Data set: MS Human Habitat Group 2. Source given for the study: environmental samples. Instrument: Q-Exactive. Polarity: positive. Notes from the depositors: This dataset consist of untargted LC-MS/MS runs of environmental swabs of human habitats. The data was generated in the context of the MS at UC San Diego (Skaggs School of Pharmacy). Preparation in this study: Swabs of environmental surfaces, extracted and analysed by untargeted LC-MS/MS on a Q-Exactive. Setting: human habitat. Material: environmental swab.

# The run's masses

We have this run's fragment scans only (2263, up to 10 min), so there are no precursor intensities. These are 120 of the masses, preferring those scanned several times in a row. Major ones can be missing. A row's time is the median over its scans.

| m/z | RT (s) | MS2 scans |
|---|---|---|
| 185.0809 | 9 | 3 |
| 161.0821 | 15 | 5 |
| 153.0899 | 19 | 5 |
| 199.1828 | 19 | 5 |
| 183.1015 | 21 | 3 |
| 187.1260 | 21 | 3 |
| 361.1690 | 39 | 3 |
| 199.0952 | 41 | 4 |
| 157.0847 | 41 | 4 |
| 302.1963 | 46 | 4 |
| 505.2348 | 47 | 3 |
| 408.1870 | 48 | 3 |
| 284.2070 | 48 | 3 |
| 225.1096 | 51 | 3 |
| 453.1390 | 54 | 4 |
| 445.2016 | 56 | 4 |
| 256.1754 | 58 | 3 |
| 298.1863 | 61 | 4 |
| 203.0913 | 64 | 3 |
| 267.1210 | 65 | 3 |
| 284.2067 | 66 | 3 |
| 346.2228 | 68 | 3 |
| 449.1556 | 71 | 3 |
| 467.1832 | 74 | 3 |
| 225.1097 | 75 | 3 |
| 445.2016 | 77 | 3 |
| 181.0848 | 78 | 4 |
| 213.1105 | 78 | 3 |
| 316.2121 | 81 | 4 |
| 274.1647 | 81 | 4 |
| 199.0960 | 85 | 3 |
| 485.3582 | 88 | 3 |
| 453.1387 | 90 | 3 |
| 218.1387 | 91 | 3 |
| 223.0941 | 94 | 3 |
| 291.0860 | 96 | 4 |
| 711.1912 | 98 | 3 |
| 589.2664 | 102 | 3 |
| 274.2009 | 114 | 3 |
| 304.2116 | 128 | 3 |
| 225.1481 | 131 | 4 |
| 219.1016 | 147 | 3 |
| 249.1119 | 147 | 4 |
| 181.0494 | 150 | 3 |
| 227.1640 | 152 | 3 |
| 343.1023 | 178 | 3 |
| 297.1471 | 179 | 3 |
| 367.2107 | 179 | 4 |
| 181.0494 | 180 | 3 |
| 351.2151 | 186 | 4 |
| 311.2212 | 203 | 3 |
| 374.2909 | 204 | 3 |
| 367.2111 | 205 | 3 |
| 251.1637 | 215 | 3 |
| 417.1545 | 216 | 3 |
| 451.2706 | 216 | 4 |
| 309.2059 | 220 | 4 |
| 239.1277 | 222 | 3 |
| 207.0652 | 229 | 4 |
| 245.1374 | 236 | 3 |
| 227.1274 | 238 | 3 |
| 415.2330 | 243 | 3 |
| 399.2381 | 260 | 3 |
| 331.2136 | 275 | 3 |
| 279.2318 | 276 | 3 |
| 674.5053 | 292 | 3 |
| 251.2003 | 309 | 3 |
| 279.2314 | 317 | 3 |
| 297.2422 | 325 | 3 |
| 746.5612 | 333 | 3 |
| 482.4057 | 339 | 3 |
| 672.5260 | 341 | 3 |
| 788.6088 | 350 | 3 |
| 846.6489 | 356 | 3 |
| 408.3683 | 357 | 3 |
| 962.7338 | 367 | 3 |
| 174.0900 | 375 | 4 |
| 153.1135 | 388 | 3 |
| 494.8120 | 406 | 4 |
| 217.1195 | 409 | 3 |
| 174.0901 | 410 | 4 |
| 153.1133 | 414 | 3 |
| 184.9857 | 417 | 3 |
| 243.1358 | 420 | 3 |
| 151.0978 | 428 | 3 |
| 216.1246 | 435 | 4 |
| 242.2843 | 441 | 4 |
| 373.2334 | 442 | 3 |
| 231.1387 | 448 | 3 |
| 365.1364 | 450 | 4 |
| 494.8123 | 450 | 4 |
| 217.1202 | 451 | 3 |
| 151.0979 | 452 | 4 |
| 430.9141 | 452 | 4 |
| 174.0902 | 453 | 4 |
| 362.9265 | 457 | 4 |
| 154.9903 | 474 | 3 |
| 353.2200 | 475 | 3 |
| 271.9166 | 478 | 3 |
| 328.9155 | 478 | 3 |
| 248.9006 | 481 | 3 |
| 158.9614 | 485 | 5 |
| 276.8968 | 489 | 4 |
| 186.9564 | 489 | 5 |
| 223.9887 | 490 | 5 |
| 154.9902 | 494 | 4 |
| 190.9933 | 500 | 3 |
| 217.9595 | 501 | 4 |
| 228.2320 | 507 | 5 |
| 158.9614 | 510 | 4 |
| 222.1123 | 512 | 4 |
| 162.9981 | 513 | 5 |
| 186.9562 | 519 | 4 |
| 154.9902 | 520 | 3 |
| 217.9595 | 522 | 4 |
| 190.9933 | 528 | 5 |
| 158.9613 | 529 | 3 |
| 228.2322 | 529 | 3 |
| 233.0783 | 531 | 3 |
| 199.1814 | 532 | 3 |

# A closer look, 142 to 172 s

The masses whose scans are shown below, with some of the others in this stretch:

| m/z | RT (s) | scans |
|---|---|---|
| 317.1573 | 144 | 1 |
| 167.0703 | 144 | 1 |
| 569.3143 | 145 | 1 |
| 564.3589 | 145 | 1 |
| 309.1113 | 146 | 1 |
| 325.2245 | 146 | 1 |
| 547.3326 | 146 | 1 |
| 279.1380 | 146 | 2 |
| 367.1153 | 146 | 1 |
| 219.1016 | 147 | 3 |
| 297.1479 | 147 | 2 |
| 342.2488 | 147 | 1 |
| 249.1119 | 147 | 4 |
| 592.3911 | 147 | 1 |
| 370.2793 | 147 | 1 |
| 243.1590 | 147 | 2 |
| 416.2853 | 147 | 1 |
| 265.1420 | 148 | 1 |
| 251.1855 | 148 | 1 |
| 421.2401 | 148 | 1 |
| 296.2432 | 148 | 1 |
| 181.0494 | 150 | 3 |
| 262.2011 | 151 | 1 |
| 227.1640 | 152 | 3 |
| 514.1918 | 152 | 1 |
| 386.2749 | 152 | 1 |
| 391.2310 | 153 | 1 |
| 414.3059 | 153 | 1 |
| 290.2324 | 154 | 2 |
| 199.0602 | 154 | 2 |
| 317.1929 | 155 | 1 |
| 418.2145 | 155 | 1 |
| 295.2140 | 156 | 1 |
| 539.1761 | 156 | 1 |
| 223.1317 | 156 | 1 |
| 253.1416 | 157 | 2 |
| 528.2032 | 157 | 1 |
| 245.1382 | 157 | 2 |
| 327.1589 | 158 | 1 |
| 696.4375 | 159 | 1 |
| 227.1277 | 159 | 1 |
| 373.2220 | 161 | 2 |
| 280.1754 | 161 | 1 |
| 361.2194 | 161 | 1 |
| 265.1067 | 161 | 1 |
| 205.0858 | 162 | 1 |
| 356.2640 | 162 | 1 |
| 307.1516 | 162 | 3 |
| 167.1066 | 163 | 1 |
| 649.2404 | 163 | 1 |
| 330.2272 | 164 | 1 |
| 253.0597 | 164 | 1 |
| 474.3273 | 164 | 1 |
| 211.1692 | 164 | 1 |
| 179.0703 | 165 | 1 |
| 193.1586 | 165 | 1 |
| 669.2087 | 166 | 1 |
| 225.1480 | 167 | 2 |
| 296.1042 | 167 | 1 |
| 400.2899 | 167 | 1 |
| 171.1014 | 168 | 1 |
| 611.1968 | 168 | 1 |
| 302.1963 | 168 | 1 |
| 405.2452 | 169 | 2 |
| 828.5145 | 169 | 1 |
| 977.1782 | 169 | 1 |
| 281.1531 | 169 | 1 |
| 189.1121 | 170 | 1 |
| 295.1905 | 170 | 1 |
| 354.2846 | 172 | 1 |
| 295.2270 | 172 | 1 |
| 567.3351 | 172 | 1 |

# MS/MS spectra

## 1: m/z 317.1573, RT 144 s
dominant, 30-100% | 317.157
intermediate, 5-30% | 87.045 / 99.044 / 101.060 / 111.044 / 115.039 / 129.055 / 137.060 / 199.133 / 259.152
By mass alone: 115.039 C5H7O3+, 111.044 C6H7O2+, 101.060 C5H9O2+, 99.044 C5H7O2+, 87.045 C4H7O2+. No formula scored well. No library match.

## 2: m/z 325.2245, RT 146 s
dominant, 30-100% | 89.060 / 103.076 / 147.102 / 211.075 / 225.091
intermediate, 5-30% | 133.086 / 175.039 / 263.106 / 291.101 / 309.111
By mass alone: 147.102 C7H15O3+, 133.086 C6H13O3+, 103.076 C5H11O2+, 89.060 C4H9O2+. Possible markers: 133.086 (polyethylene glycol unit), 89.060 (polyethylene glycol unit). No formula scored well. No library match.

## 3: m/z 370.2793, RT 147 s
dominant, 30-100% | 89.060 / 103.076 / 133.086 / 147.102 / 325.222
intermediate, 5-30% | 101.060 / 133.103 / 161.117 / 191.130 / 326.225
Ion formula probably C17H40NO7+.
Assigned peaks:
  325.222: C15H33O7+
  191.130: C12H17NO+•
  161.117: C8H17O3+
  147.102: C7H15O3+
  133.086: C6H13O3+
  103.076: C5H11O2+
  101.060: C5H9O2+
  89.060: C4H9O2+
Possible structures for C17H36O7 [M+NH4]+ (probability):
  CCCCOCCOCCOCCOCCOCCOCCOC: 0.18
  COCCOCCOCCOCCOCCOCCOC(C)(C)C: 0.03
  none of these: 0.79

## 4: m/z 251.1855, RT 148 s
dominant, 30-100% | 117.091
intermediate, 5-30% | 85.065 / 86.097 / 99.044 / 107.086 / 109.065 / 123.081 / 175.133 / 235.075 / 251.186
Likely formula C12H26O5 ([M+H]+, ion C12H27O5+). Likely class: Organooxygen compounds.
Assigned peaks:
  251.186: C12H27O5+ (precursor)
  175.133: C9H19O3+
  123.081: C8H11O+
  117.091: C6H13O2+
  109.065: C7H9O+
  107.086: C8H11+
  99.044: C5H7O2+
  85.065: C5H9O+

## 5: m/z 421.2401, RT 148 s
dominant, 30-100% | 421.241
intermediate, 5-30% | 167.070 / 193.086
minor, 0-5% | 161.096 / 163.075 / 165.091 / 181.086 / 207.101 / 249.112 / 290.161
Likely formula C18H38O9 ([M+Na]+, ion C18H38NaO9+). This ion alone may not settle the call.
Assigned peaks:
  421.241: C18H38NaO9+ (precursor)
  207.101: C12H15O3+
  193.086: C11H13O3+
  181.086: C10H13O3+
  167.070: C9H11O3+
  165.091: C10H13O2+
  163.075: C10H11O2+
  161.096: C11H13O+

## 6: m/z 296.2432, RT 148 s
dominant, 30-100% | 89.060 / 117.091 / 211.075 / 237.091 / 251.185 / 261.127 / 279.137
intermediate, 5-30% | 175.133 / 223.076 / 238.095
Likely formula C14H30O5 ([M+NH4]+, ion C14H34NO5+). Some main peaks are unassigned, so the spectrum may be mixed.

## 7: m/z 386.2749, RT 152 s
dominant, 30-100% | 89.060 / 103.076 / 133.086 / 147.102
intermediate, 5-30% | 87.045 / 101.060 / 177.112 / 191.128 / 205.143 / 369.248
Likely formula C17H36O8 ([M+NH4]+, ion C17H40NO8+). Likely class: Organooxygen compounds.
Assigned peaks:
  205.143: C10H21O4+
  191.128: C9H19O4+
  177.112: C8H17O4+
  147.102: C7H15O3+
  133.086: C6H13O3+
  103.076: C5H11O2+
  101.060: C5H9O2+
  89.060: C4H9O2+
  87.045: C4H7O2+

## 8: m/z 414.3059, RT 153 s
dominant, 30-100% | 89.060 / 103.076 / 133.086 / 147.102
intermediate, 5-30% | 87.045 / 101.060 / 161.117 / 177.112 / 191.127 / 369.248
By mass alone: 161.117 C8H17O3+, 147.102 C7H15O3+, 133.086 C6H13O3+, 103.076 C5H11O2+, 101.060 C5H9O2+, 89.060 C4H9O2+, 87.045 C4H7O2+. Possible markers: 133.086 (polyethylene glycol unit), 89.060 (polyethylene glycol unit). No formula scored well. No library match.

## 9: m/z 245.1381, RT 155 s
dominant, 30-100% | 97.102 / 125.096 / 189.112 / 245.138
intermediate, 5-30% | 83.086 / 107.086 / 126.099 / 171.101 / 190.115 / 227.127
Ion formula C12H21O5+; adduct and structure open.
Assigned peaks:
  245.138: C12H21O5+ (precursor)
  189.112: C9H17O4+
  171.101: C9H15O3+
  125.096: C8H13O+
  107.086: C8H11+
  97.102: C7H13+
  83.086: C6H11+

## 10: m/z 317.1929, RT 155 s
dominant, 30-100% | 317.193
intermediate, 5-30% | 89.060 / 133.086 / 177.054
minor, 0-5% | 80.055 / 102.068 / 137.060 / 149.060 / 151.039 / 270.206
By mass alone: 133.086 C6H13O3+, 89.060 C4H9O2+. Possible markers: 133.086 (polyethylene glycol unit), 89.060 (polyethylene glycol unit). No formula scored well. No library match.

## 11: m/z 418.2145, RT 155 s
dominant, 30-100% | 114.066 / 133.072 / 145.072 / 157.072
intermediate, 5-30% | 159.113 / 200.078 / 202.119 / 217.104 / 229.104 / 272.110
By mass alone: 159.113 C7H15N2O2+, 114.066 C4H8N3O+. No formula scored well. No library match.

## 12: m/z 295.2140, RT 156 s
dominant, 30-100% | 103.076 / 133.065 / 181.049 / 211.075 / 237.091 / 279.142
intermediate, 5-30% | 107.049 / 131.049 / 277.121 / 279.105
By mass alone: 103.076 C5H11O2+. No formula scored well. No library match.

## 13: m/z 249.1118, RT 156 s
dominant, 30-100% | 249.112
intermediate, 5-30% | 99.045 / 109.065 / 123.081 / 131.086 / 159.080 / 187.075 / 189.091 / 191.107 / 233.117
Ion formula C14H17O4+; adduct and structure open.
Assigned peaks:
  249.112: C14H17O4+ (precursor)
  191.107: C12H15O2+
  189.091: C12H13O2+
  187.075: C12H11O2+
  159.080: C11H11O+
  131.086: C10H11+
  123.081: C8H11O+
  109.065: C7H9O+
  99.045: C5H7O2+

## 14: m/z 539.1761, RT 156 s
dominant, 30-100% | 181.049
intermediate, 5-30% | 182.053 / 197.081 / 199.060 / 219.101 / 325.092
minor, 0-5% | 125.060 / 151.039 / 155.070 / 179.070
Likely formula C25H30O13 ([M+H]+, ion C25H31O13+). Likely class: Tannins.
Assigned peaks:
  325.092: C15H17O8+
  219.101: C13H15O3+
  199.060: C9H11O5+
  197.081: C10H13O4+
  181.049: C9H9O4+
  155.070: C8H11O3+
  151.039: C8H7O3+
Possible structures for C25H30O13 [M+H]+ (probability):
  COc1cc(C(=O)CCO)ccc1OC1OC(COC(=O)c2cc(OC)c(O)c(OC)c2)C(O)C(O)C1O (in silico): 0.09
  COc1cc(C(=O)CCOC2OC(COC(=O)c3cc(OC)c(O)c(OC)c3)C(O)C(O)C2O)ccc1O (in silico): 0.03
  none of these: 0.88

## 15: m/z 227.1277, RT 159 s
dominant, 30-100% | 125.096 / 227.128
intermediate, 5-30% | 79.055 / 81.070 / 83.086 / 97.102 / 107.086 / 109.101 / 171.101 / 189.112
Ion formula C12H19O4+; adduct and structure open.
Assigned peaks:
  227.128: C12H19O4+ (precursor)
  189.112: C9H17O4+
  171.101: C9H15O3+
  125.096: C8H13O+
  109.101: C8H13+
  107.086: C8H11+
  97.102: C7H13+
  83.086: C6H11+
  81.070: C6H9+
  79.055: C6H7+

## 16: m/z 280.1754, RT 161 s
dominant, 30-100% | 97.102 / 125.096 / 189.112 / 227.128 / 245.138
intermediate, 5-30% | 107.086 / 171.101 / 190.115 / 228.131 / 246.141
Likely formula C12H22O6 ([M+NH4]+, ion C12H26NO6+).
Assigned peaks:
  245.138: C12H21O5+
  227.128: C12H19O4+
  189.112: C9H17O4+
  171.101: C9H15O3+
  125.096: C8H13O+
  107.086: C8H11+
  97.102: C7H13+

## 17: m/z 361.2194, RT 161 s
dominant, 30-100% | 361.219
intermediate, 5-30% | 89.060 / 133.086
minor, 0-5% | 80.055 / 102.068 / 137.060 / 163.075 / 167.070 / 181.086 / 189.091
Likely formula C16H34O7 ([M+Na]+, ion C16H34NaO7+). Likely class: Organooxygen compounds. This ion alone may not settle the call.
Assigned peaks:
  361.219: C16H34NaO7+ (precursor)
  181.086: C10H13O3+
  167.070: C9H11O3+
  163.075: C10H11O2+
  137.060: C8H9O2+
  133.086: C6H13O3+
  89.060: C4H9O2+

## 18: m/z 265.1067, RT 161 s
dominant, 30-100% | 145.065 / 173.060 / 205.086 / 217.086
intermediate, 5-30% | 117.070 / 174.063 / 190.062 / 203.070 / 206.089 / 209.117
Ion formula C14H17O5+; adduct and structure open.
Assigned peaks:
  217.086: C13H13O3+
  209.117: C12H17O3+
  205.086: C12H13O3+
  203.070: C12H11O3+
  190.062: C11H10O3+•
  173.060: C11H9O2+
  145.065: C10H9O+
  117.070: C9H9+

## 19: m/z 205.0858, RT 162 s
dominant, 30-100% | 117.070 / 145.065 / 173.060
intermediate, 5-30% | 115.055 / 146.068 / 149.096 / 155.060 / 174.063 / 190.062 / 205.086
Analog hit: Sinapyl alcohol | COc1cc(C=CCO)cc(OC)c1O | [M+H-H2O]+ | delta +12.0000 | +C. That gives C12H13O3+. The formula is firmer than the structure.
Assigned peaks:
  205.086: C12H13O3+ (precursor)
  190.062: C11H10O3+•
  173.060: C11H9O2+
  145.065: C10H9O+
  117.070: C9H9+
  115.055: C9H7+

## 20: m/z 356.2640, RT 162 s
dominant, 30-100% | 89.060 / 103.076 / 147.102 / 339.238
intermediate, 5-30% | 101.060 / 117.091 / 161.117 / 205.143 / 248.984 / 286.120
Elutes with scan 17, and together they fit one molecule, C16H34O7, as [M+Na]+ there and [M+NH4]+ here. That would make the ion C16H38NO7+.
Assigned peaks:
  339.238: C16H35O7+
  161.117: C8H17O3+
  147.102: C7H15O3+
  117.091: C6H13O2+
  103.076: C5H11O2+
  101.060: C5H9O2+
  89.060: C4H9O2+
Possible structures for C16H34O7 [M+NH4]+ (probability):
  OCCCOCCCOCCCOCCCOCCOCCO (in silico): 0.07
  CC(O)COC(C)COC(C)COC(C)COCCOCCO: 0.04
  none of these: 0.89

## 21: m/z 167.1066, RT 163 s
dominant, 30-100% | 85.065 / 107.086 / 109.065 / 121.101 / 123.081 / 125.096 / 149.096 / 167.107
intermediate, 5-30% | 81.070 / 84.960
Ion formula C10H15O2+; adduct and structure open.
Assigned peaks:
  167.107: C10H15O2+ (precursor)
  149.096: C10H13O+
  125.096: C8H13O+
  123.081: C8H11O+
  121.101: C9H13+
  109.065: C7H9O+
  107.086: C8H11+
  85.065: C5H9O+
  81.070: C6H9+

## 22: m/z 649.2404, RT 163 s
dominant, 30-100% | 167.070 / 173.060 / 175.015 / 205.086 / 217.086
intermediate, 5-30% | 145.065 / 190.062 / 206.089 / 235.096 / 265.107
By mass alone: 145.065 C10H9O+. No formula scored well. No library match.

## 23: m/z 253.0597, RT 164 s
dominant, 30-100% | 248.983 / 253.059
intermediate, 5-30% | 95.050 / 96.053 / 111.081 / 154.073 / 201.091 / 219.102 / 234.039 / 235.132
By mass alone: 95.050 C6H7O+. No formula scored well. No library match.

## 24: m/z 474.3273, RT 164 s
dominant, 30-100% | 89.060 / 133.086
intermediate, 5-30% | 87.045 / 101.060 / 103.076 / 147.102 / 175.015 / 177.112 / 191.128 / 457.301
Likely formula C21H44O10 ([M+NH4]+, ion C21H48NO10+). Likely class: Organooxygen compounds.
Assigned peaks:
  457.301: C21H45O10+
  191.128: C9H19O4+
  177.112: C8H17O4+
  147.102: C7H15O3+
  133.086: C6H13O3+
  103.076: C5H11O2+
  101.060: C5H9O2+
  89.060: C4H9O2+
  87.045: C4H7O2+
Possible structures for C21H44O10 [M+NH4]+ (probability):
  CCOCCOCCOCCOCCOCCOCCOCCOCCOCCOC: 0.12
  none of these: 0.88

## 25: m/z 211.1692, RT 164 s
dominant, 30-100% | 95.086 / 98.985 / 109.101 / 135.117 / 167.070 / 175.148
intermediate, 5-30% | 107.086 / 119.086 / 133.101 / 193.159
Ion formula C13H23O2+; adduct and structure open.
Assigned peaks:
  193.159: C13H21O+
  175.148: C13H19+
  135.117: C10H15+
  133.101: C10H13+
  109.101: C8H13+
  107.086: C8H11+
  95.086: C7H11+

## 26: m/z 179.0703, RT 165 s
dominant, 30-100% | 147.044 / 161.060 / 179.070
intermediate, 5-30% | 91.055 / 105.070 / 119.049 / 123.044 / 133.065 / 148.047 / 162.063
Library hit: Coniferyl aldehyde; C10H10O3; [M+H]+; C(=O)C=Cc1ccc(O)c(OC)c1. (Benzenoids > Phenols).
Assigned peaks:
  179.070: C10H11O3+ (precursor)
  161.060: C10H9O2+
  147.044: C9H7O2+ coumaroyl acylium
  133.065: C9H9O+
  123.044: C7H7O2+ from *c1ccc(O)c(OC)c1
  119.049: C8H7O+
  105.070: C8H9+
  91.055: C7H7+ benzyl/tropylium

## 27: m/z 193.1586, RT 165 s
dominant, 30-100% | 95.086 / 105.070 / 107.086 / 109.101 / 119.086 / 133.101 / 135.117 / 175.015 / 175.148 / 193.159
Ion formula C13H21O+; adduct and structure open.
Assigned peaks:
  193.159: C13H21O+ (precursor)
  175.148: C13H19+
  135.117: C10H15+
  133.101: C10H13+
  119.086: C9H11+
  109.101: C8H13+
  107.086: C8H11+
  105.070: C8H9+
  95.086: C7H11+
Possible structures for C13H20O [M+H]+ (probability):
  Ionone, CC(=O)C=CC1C(C)=CCCC1(C)C: 0.12
  none of these: 0.88

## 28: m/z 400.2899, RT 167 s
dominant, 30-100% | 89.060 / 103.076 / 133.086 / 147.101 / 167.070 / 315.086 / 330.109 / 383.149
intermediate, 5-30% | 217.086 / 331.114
Likely formula C18H38O8 ([M+NH4]+, ion C18H42NO8+). Likely class: Organooxygen compounds. This scan alone may not settle the call.
Assigned peaks:
  167.070: C9H11O3+
  147.101: C7H15O3+
  133.086: C6H13O3+
  103.076: C5H11O2+
  89.060: C4H9O2+
Possible structures for C18H38O8 [M+NH4]+ (probability):
  CC(O)COC(C)COC(C)COC(C)COCCOCCOCCO (in silico): 0.07
  CC(CO)OCC(C)OCC(C)OCC(C)OCCOCCOCCO (in silico): 0.05
  none of these: 0.88

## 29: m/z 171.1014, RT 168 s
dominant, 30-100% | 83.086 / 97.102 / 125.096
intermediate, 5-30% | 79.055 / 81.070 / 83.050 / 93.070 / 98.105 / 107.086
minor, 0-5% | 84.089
Ion formula C9H15O3+; adduct and structure open.
Assigned peaks:
  125.096: C8H13O+
  107.086: C8H11+
  97.102: C7H13+
  93.070: C7H9+
  83.086: C6H11+
  83.050: C5H7O+
  81.070: C6H9+
  79.055: C6H7+

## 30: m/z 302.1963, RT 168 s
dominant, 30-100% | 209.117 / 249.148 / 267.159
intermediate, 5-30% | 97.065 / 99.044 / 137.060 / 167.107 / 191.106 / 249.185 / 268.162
Likely formula C15H24O5 ([M+NH4]+, ion C15H28NO5+).
Assigned peaks:
  267.159: C15H23O4+
  249.148: C15H21O3+
  209.117: C12H17O3+
  191.106: C12H15O2+
  167.107: C10H15O2+
  137.060: C8H9O2+
  99.044: C5H7O2+
  97.065: C6H9O+

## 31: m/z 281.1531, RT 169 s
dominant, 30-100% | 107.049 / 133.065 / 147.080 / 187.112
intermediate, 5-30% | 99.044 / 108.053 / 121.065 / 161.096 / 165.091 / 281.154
Ion formula C19H21O2+; adduct and structure open.
Assigned peaks:
  281.154: C19H21O2+ (precursor)
  187.112: C13H15O+
  165.091: C10H13O2+
  161.096: C11H13O+
  147.080: C10H11O+
  133.065: C9H9O+
  121.065: C8H9O+
  107.049: C7H7O+
  99.044: C5H7O2+

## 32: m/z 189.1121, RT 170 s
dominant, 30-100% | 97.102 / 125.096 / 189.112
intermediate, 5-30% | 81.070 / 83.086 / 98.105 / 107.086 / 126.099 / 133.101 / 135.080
Likely formula C9H16O4 ([M+H]+, ion C9H17O4+). Likely class: Fatty Acyls.
Assigned peaks:
  189.112: C9H17O4+ (precursor)
  135.080: C9H11O+
  125.096: C8H13O+
  107.086: C8H11+
  97.102: C7H13+
  83.086: C6H11+
  81.070: C6H9+
Possible structures for C9H16O4 [M+H]+ (probability):
  Azelaic acid, O=C(O)CCCCCCCC(=O)O: 0.49
  3-ethylheptanedioic acid, CCC(CCCC(=O)O)CC(=O)O: 0.03
  3,4-dimethylheptanedioic acid, CC(CCC(=O)O)C(C)CC(=O)O: 0.03
  none of these: 0.45

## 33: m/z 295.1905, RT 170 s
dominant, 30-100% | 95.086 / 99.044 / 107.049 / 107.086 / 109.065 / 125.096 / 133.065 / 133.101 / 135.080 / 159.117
Likely formula C17H26O4 ([M+H]+, ion C17H27O4+).
Assigned peaks:
  159.117: C12H15+
  135.080: C9H11O+
  133.101: C10H13+
  133.065: C9H9O+
  125.096: C8H13O+
  109.065: C7H9O+
  107.086: C8H11+
  107.049: C7H7O+
  99.044: C5H7O2+
  95.086: C7H11+

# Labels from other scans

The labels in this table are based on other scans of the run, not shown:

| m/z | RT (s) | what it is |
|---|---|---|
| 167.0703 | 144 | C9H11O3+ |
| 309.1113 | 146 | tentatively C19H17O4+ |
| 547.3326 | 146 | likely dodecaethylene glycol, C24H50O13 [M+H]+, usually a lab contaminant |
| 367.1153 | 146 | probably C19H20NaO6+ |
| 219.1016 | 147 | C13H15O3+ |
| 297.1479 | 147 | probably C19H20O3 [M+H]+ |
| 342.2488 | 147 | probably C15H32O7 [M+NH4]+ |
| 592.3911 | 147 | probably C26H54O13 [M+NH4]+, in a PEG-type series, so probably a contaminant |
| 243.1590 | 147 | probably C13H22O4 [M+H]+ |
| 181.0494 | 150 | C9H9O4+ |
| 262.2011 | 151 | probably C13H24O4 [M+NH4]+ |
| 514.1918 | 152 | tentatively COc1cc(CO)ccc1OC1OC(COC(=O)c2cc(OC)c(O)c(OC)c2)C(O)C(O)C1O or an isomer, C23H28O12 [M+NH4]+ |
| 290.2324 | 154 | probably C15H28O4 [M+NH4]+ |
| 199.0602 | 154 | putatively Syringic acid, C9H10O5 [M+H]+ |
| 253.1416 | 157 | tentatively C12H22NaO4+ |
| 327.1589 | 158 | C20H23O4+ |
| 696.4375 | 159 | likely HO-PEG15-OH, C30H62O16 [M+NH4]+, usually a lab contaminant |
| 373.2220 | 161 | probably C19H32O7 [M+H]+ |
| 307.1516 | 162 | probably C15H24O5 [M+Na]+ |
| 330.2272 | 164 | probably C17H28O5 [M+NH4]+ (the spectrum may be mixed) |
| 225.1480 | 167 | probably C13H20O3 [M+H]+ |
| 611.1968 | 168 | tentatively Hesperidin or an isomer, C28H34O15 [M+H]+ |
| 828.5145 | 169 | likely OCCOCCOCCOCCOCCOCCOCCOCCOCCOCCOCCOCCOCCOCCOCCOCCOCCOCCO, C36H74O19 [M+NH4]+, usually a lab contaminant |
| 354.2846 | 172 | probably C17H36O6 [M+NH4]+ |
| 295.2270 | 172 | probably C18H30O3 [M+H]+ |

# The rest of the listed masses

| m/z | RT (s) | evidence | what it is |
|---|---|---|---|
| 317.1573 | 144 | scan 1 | unassigned |
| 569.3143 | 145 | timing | probably [M+Na]+ of the molecule that gives 547.3326 (likely dodecaethylene glycol), usually a lab contaminant |
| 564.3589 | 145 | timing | probably [M+NH4]+ of the molecule that gives 547.3326 (likely dodecaethylene glycol), usually a lab contaminant |
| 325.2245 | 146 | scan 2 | unassigned |
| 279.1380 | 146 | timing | probably [M+H-H2O]+ of the molecule that gives 297.1479 (C19H20O3) |
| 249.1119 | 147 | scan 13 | C14H17O4+ |
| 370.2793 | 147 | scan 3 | tentatively C17H40NO7+ |
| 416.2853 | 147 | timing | probably [M+NH4]+ of the molecule that gives 421.2401 (C18H38O9) |
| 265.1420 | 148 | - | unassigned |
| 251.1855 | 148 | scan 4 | probably C12H26O5 [M+H]+ |
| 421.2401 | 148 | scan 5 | probably C18H38O9 [M+Na]+ |
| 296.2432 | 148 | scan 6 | probably C14H30O5 [M+NH4]+ (the spectrum may be mixed) |
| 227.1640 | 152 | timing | probably [M+H-H2O]+ of the molecule that gives 262.2011 (C13H24O4) |
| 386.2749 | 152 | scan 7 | probably C17H36O8 [M+NH4]+ |
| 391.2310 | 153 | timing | probably [M+Na]+ of the molecule that gives 386.2749 (C17H36O8) |
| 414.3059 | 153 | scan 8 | unassigned |
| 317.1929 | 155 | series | probably an ethoxylated polymer, one of a series 44.026 Da apart in neutral mass |
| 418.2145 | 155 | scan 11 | unassigned |
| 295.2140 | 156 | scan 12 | unassigned |
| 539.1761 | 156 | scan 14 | probably C25H30O13 [M+H]+ |
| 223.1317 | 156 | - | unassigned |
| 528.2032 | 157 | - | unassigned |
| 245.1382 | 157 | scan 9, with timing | probably [M+H-H2O]+ of the molecule that gives 280.1754 (C12H22O6) |
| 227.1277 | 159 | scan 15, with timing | probably [M+H-2H2O]+ of the molecule that gives 280.1754 (C12H22O6) |
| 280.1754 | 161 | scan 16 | probably C12H22O6 [M+NH4]+ |
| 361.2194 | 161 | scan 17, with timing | probably [M+Na]+ of the molecule that gives 356.2640 (C16H34O7) |
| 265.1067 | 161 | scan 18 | C14H17O5+ |
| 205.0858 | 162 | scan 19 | C12H13O3+ |
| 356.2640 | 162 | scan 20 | probably C16H34O7 [M+NH4]+ |
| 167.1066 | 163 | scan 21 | C10H15O2+ |
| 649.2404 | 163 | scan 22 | unassigned |
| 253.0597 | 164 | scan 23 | unassigned |
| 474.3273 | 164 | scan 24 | probably C21H44O10 [M+NH4]+ |
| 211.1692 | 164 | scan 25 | C13H23O2+ |
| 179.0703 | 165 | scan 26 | putatively Coniferyl aldehyde, C10H10O3 [M+H]+ |
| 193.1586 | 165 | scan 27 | C13H21O+ |
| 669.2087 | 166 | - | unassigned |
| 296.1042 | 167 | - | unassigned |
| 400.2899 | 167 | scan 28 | probably C18H38O8 [M+NH4]+ |
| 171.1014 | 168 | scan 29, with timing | probably [M+H-H2O]+ of the molecule that gives 189.1121 (C9H16O4) |
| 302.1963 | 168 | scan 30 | probably C15H24O5 [M+NH4]+ |
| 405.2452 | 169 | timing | probably [M+Na]+ of the molecule that gives 400.2899 (C18H38O8) |
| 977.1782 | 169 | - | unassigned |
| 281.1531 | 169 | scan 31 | C19H21O2+ |
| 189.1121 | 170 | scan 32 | probably C9H16O4 [M+H]+ |
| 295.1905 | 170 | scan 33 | probably C17H26O4 [M+H]+ |
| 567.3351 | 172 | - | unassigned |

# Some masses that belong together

- At 146 s, 3 masses probably come from one molecule, likely dodecaethylene glycol (C24H50O13), usually a lab contaminant: 547.3326 [M+H]+, 569.3143 [M+Na]+ and 564.3589 [M+NH4]+.
- At 147 s, 2 masses probably come from one molecule, C19H20O3: 297.1479 [M+H]+ and 279.1380 [M+H-H2O]+.
- At 148 s, 2 masses probably come from one molecule, C18H38O9: 421.2401 [M+Na]+ and 416.2853 [M+NH4]+.
- At 151 s, 2 masses probably come from one molecule, C13H24O4: 262.2011 [M+NH4]+ and 227.1640 [M+H-H2O]+.
- At 152 s, 2 masses probably come from one molecule, C17H36O8: 386.2749 [M+NH4]+ and 391.2310 [M+Na]+.
- At 161 s, 3 masses probably come from one molecule, C12H22O6: 280.1754 [M+NH4]+, 245.1382 [M+H-H2O]+ and 227.1277 [M+H-2H2O]+.
- At 162 s, 2 masses probably come from one molecule, C16H34O7: 356.2640 [M+NH4]+ and 361.2194 [M+Na]+.
- At 167 s, 2 masses probably come from one molecule, C18H38O8: 400.2899 [M+NH4]+ and 405.2452 [M+Na]+.
- At 170 s, 2 masses probably come from one molecule, C9H16O4: 189.1121 [M+H]+ and 171.1014 [M+H-H2O]+.